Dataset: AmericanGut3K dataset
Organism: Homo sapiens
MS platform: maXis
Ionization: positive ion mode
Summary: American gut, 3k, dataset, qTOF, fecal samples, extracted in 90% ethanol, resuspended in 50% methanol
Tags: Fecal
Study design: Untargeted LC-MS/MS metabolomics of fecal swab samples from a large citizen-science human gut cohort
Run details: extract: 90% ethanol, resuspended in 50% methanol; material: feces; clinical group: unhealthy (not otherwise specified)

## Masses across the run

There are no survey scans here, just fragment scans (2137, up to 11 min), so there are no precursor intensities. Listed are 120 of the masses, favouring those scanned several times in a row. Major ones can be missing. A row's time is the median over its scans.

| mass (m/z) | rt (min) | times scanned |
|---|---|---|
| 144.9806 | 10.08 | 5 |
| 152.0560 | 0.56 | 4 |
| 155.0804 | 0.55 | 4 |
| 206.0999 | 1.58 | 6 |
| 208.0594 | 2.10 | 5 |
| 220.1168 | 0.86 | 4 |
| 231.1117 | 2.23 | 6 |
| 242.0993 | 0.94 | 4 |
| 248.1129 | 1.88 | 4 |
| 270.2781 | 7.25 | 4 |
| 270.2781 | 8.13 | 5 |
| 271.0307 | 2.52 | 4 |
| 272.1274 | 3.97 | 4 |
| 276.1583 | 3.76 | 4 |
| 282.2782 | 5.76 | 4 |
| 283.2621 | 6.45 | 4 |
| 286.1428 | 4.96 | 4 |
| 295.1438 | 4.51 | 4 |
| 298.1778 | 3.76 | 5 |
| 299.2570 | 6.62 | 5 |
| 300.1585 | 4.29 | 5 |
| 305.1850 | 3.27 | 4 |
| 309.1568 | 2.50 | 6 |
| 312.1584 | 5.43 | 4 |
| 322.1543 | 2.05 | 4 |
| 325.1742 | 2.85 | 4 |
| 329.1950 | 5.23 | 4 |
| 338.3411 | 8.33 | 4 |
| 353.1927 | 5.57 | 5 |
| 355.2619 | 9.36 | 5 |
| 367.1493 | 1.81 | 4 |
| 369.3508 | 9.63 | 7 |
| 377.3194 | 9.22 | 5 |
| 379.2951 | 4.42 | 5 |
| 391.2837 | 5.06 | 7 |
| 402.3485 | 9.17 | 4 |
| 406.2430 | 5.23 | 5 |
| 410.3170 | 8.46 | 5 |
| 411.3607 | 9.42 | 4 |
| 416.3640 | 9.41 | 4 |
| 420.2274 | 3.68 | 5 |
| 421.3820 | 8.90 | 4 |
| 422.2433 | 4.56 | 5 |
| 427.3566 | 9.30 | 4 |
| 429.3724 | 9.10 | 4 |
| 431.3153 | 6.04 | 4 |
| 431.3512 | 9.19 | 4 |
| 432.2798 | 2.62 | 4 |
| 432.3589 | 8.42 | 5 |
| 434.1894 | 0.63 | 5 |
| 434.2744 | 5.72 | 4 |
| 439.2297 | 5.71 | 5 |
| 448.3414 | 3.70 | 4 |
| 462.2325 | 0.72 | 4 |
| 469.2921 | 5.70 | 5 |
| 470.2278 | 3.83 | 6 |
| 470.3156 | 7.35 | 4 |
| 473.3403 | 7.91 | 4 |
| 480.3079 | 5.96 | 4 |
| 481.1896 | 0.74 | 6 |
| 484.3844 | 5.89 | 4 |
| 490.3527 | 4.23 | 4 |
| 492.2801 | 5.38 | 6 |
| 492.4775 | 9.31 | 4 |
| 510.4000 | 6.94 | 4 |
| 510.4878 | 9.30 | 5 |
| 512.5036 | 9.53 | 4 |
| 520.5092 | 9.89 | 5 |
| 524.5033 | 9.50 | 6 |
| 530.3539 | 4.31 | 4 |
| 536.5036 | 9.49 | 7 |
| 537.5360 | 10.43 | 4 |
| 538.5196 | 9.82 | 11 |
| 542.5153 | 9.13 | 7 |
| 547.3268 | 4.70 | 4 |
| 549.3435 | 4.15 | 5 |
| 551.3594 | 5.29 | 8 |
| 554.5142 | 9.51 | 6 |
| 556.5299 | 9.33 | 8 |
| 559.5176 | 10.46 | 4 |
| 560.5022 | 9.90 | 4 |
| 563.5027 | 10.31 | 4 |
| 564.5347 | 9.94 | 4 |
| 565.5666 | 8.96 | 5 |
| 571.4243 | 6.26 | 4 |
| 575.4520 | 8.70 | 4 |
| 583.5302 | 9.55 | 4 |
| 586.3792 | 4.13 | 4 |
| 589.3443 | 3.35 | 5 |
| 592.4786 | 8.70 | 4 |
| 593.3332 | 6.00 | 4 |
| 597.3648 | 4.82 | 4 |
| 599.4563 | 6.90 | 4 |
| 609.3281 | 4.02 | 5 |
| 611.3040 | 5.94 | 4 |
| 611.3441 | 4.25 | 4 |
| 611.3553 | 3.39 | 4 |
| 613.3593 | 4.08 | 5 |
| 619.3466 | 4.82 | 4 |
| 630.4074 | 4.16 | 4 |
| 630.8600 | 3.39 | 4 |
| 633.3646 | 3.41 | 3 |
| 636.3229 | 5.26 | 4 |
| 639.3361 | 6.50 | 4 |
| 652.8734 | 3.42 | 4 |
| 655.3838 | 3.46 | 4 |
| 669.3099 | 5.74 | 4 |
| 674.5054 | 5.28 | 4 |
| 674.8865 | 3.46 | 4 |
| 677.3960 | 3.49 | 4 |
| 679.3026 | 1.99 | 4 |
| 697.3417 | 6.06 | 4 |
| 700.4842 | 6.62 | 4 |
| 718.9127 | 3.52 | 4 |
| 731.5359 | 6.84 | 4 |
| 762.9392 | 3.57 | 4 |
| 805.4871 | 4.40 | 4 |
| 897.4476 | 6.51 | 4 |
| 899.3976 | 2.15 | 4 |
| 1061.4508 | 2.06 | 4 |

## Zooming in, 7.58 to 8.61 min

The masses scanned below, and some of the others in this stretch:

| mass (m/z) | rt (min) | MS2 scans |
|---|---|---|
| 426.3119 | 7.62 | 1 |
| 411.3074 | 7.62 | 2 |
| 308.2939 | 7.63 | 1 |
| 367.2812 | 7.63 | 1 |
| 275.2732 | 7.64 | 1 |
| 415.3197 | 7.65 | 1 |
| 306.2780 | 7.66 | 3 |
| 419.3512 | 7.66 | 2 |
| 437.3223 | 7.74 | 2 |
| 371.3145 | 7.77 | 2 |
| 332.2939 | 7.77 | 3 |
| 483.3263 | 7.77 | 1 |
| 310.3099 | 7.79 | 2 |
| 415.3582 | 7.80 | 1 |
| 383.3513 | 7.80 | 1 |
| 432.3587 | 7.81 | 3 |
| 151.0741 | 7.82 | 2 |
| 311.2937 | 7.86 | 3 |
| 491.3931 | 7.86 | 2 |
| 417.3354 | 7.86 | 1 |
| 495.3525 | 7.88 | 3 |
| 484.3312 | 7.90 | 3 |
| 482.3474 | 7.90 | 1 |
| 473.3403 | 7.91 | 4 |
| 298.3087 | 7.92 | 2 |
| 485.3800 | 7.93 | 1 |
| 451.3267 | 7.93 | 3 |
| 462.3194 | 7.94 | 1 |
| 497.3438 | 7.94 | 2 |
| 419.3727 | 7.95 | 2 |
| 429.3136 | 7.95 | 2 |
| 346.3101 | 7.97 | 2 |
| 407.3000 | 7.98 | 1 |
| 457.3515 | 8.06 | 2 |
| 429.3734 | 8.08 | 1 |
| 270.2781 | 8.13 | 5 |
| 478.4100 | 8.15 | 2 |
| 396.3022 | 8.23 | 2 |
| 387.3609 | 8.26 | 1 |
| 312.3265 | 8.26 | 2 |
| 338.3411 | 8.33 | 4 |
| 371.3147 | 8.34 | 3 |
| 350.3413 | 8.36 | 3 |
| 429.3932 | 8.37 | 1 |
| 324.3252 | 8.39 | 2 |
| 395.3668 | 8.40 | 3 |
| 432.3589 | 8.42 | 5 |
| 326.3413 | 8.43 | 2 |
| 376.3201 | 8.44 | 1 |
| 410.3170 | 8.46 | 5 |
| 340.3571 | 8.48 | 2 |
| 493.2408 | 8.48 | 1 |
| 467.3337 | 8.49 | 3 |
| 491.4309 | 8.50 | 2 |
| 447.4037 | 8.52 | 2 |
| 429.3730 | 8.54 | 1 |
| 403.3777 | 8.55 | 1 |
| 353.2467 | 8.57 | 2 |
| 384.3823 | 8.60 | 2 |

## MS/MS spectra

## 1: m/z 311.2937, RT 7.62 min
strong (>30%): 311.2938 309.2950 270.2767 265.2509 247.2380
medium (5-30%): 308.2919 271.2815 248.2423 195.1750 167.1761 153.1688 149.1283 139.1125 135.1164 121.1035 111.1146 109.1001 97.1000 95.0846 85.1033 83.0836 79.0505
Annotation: Composition C20H39O2+; not identified further. Much of the strong signal is not assigned to this ion.

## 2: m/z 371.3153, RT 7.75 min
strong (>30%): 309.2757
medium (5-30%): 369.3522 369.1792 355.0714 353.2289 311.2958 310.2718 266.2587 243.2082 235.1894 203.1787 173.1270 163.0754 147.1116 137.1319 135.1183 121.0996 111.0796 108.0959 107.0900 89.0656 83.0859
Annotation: Best ion formula, uncertain: C22H43O4+.
Peak formulas, by exact mass:
309.2757 = C20H37O2+
235.1894 = C12H27O4+
203.1787 = C15H23+
137.1319 = C10H17+
121.0996 = C9H13+
111.0796 = C7H11O+
83.0859 = C6H11+

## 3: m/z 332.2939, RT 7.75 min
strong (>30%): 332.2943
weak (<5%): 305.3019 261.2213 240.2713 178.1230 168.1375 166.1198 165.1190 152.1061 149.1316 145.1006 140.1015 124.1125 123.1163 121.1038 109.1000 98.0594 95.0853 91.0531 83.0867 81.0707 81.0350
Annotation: Best ion formula, uncertain: C22H38NO+.

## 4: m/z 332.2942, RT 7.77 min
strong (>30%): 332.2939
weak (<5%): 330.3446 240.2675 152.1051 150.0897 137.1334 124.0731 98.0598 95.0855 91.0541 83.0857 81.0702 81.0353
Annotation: Ion C22H38NO+, likely [M+H]+ of C22H37NO; structure open. A better scan would help confirm this.
Peak formulas, by exact mass:
332.2939 = C22H38NO+ precursor
240.2675 = C16H34N+
150.0897 = C9H12NO+
98.0598 = C5H8NO+
95.0855 = C7H11+
91.0541 = C7H7+
83.0857 = C6H11+
81.0702 = C6H9+
Ranked candidates for C22H37NO [M+H]+:
CC(C)CCC1(CCNCc2ccccc2)CCOC(C(C)C)C1, p=0.21
N-Benzylpentadecanamide, CCCCCCCCCCCCCCC(=O)NCc1ccccc1, p=0.06
CCCNCC1CCC(CCC)CC1CCOCc1ccccc1, p=0.03
none of these, p=0.70

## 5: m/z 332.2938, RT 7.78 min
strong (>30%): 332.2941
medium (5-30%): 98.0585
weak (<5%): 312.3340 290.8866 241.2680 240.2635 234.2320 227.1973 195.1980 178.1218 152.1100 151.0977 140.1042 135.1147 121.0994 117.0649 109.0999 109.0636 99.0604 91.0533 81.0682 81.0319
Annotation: Best ion formula, uncertain: C22H38NO+.

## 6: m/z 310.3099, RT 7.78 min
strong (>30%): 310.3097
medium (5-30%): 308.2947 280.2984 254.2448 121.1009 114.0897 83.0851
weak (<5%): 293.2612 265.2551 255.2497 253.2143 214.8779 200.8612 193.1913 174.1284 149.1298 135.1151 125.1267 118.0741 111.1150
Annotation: Best ion formula, uncertain: C20H40NO+.

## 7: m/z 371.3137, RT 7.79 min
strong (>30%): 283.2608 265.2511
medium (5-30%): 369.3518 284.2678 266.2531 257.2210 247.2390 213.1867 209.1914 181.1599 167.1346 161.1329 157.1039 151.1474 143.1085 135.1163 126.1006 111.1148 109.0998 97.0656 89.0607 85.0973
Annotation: Best ion formula, uncertain: C22H43O4+.
Peak formulas, by exact mass:
283.2608 = C18H35O2+
265.2511 = C18H33O+
151.1474 = C11H19+
135.1163 = C10H15+
109.0998 = C8H13+

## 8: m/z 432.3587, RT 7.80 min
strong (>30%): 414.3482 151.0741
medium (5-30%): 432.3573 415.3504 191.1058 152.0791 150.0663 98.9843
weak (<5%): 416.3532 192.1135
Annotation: Best ion formula, uncertain: C26H46N3O2+. A better scan would help confirm this.

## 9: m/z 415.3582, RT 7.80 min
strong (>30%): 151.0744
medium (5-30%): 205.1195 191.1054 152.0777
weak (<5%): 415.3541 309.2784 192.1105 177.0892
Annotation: Ion C28H47O2+, likely [M+H]+ of C28H46O2; structure open. Class: Prenol lipids.
Peak formulas, by exact mass:
415.3541 = C28H47O2+ precursor
191.1054 = C12H15O2+
177.0892 = C11H13O2+
151.0744 = C9H11O2+
Ranked candidates for C28H46O2 [M+H]+:
CC(C)=CCCC(C)CCCC(C)CCCC1(C)CCc2cc(O)c(C)c(C)c2O1, p=0.28
CC(C)=CCCC(C)CCCC(C)CCCC1(C)CCc2c(C)c(O)cc(C)c2O1, p=0.13
none of these, p=0.59

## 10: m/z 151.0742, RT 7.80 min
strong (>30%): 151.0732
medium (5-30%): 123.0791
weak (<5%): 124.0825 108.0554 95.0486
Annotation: Best ion formula, uncertain: C9H11O2+. A better scan would help confirm this.
Peak formulas, by exact mass:
151.0732 = C9H11O2+ precursor
123.0791 = C8H11O+
95.0486 = C6H7O+

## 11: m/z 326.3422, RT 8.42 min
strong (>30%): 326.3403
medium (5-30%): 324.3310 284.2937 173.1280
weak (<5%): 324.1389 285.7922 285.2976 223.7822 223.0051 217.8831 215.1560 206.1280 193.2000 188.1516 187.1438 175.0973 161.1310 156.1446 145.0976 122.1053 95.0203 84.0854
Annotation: Best ion formula, uncertain: C21H44NO+. A better scan would help confirm this.

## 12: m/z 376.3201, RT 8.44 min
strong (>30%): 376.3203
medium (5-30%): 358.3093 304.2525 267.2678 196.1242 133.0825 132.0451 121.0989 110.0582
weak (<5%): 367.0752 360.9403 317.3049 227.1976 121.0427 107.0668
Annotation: Best ion formula, uncertain: C24H42NO2+.

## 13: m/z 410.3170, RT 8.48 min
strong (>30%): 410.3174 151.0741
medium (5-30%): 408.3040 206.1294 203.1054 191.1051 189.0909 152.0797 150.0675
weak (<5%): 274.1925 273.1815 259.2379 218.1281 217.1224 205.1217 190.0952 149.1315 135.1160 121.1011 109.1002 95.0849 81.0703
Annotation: Small ions: 149.1315 C11H17+, 135.1160 C10H15+, 121.1011 C9H13+, 109.1002 C8H13+, 95.0849 C7H11+, 81.0703 C6H9+. Candidate ion formulas, none certain: C24H45NO2P+, score 0.09. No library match.

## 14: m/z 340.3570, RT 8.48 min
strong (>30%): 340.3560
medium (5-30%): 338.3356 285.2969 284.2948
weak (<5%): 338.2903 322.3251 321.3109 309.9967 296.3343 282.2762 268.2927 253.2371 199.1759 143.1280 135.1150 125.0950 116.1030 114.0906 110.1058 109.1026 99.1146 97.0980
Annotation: Composition C22H46NO+; not identified further.

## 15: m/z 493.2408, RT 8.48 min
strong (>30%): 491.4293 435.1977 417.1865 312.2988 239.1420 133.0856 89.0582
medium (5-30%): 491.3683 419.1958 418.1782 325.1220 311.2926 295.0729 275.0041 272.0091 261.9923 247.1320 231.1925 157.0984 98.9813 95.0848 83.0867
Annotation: Small ions: 133.0856 C6H13O3+, 95.0848 C7H11+. No formula scored well. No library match.

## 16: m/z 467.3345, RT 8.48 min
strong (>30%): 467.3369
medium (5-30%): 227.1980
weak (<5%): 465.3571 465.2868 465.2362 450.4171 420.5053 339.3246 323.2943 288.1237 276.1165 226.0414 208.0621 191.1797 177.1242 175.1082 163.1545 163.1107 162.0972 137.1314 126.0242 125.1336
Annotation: Best ion formula, uncertain: C27H47O6+. A better scan would help confirm this.

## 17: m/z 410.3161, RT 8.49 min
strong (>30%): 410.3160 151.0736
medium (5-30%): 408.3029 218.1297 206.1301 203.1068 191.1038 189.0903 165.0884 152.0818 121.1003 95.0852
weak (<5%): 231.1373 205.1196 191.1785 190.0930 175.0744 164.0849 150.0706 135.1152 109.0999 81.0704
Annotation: Small ions: 121.1003 C9H13+, 109.0999 C8H13+, 95.0852 C7H11+. No formula scored well. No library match.

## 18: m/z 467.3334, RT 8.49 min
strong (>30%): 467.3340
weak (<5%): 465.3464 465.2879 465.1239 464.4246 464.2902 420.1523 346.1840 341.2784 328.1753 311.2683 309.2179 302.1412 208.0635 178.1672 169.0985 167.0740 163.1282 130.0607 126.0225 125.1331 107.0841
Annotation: Best ion formula, uncertain: C27H47O6+. A better scan would help confirm this.

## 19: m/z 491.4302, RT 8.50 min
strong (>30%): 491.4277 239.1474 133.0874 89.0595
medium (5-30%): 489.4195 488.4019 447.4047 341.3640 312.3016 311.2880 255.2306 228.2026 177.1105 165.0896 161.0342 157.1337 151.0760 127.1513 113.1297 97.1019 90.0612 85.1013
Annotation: Ion C28H59O6+, likely [M+H]+ of C28H58O6; structure open.

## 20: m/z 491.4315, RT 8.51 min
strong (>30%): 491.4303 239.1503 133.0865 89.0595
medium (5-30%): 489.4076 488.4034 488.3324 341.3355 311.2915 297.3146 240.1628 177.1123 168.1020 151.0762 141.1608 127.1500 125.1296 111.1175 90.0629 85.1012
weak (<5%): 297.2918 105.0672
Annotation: Composition C28H59O6+; not identified further. A better scan would help confirm this.

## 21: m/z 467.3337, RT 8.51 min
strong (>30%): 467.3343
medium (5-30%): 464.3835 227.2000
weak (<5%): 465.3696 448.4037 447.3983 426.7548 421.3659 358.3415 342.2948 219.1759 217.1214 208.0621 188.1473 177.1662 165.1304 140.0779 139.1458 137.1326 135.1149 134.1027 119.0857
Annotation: Best ion formula, uncertain: C27H47O6+. A better scan would help confirm this.

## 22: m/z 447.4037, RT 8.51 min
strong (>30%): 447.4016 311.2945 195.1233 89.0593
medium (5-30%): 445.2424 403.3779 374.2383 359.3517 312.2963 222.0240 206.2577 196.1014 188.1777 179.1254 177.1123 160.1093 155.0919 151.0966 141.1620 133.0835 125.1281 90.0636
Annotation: Composition C26H55O5+; not identified further. A better scan would help confirm this.

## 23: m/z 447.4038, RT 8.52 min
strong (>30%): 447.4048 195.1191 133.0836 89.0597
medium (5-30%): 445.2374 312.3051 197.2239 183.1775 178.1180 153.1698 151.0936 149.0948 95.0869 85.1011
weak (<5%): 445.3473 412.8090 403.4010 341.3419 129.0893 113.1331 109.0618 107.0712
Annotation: Ion C26H55O5+, likely [M+H]+ of C26H54O5; structure open.

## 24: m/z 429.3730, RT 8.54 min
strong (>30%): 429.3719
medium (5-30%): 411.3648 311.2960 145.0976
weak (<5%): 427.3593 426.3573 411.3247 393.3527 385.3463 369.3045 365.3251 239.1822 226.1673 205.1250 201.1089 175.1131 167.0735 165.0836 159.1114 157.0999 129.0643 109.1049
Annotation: Best ion formula, uncertain: C29H49O2+. A better scan would help confirm this.

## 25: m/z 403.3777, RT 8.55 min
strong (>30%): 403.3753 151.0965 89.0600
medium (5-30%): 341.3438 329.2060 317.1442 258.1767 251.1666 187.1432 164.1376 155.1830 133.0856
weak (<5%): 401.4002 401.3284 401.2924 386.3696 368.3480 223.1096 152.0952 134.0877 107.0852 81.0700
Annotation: Ion C24H51O4+, likely [M+H]+ of C24H50O4; structure open. A better scan would help confirm this.
Peak formulas, by exact mass:
403.3753 = C24H51O4+ precursor
151.0965 = C6H15O4+
Ranked candidates for C24H50O4 [M+H]+:
2-[2-(2-octadecoxyethoxy)ethoxy]ethanol, CCCCCCCCCCCCCCCCCCOCCOCCOCCO, p=0.39
1-[2-[2-(2-nonoxyethoxy)ethoxy]ethoxy]nonane, CCCCCCCCCOCCOCCOCCOCCCCCCCCC, p=0.03
none of these, p=0.58

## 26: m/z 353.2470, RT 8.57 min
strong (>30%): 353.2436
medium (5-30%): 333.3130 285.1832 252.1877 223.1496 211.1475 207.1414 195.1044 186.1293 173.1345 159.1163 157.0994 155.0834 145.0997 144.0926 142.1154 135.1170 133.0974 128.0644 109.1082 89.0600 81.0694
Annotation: Best ion formula, uncertain: C24H33O2+.

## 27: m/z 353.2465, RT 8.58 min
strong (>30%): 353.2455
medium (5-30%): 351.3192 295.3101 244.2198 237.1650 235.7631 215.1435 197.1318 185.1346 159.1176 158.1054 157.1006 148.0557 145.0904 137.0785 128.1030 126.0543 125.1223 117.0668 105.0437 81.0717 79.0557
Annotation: Best ion formula, uncertain: C24H33O2+.

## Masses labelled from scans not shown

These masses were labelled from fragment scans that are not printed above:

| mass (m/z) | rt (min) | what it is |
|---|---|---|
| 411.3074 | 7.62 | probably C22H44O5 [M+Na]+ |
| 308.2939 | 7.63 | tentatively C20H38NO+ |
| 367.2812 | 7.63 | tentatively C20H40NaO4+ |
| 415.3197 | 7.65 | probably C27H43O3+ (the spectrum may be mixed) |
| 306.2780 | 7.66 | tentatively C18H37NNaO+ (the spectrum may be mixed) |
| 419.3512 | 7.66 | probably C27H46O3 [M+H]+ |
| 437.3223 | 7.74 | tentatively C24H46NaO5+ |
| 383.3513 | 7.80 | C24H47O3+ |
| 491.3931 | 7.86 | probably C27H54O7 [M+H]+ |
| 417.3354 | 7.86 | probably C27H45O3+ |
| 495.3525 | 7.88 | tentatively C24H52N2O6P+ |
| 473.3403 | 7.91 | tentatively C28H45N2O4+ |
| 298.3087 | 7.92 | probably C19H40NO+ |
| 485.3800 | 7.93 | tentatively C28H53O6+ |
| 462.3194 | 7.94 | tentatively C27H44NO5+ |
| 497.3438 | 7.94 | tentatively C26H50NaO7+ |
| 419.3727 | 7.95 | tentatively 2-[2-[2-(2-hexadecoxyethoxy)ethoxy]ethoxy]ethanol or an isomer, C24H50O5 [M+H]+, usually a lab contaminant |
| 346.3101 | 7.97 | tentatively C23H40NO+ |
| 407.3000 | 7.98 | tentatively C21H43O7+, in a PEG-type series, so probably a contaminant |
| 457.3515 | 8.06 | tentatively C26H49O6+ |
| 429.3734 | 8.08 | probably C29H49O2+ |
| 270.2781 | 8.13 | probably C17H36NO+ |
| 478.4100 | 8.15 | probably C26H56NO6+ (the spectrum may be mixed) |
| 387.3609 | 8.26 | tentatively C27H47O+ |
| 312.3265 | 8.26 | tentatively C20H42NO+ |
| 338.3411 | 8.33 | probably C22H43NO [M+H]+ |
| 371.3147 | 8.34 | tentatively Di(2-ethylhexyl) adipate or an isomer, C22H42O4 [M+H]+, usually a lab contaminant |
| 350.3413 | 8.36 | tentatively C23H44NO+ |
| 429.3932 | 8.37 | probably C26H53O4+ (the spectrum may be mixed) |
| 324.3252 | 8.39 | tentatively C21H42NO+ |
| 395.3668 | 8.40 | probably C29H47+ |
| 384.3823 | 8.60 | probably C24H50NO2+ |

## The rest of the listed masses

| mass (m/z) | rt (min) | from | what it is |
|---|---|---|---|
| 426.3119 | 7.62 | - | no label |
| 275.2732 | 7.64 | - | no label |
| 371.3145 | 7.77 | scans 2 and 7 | tentatively C22H43O4+ |
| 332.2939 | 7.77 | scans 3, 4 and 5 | probably C22H37NO [M+H]+ |
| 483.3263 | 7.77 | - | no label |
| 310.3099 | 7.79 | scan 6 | tentatively C20H40NO+ |
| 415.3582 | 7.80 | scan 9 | probably C28H46O2 [M+H]+ |
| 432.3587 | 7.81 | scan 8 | tentatively C26H46N3O2+ |
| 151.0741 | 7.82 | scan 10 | tentatively C9H11O2+ |
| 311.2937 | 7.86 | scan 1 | probably C20H39O2+ (the spectrum may be mixed) |
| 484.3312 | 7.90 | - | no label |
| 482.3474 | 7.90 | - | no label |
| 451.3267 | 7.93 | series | probably an ethoxylated polymer, one of a series 44.026 Da apart in neutral mass |
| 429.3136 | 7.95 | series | probably an ethoxylated polymer, one of a series 44.026 Da apart in neutral mass |
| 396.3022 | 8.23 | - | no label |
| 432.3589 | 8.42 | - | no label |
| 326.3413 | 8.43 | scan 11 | tentatively C21H44NO+ |
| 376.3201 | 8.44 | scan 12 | tentatively C24H42NO2+ |
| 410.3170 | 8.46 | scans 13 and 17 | no label |
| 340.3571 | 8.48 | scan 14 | probably C22H46NO+ |
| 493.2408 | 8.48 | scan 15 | no label |
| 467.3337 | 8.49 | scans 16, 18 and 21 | tentatively C27H47O6+ |
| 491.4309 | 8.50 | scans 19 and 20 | probably C28H58O6 [M+H]+ |
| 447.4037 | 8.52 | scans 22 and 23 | probably C26H54O5 [M+H]+ |
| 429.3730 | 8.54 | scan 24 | tentatively C29H49O2+ |
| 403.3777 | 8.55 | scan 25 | probably C24H50O4 [M+H]+ |
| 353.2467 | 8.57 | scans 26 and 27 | tentatively C24H33O2+ |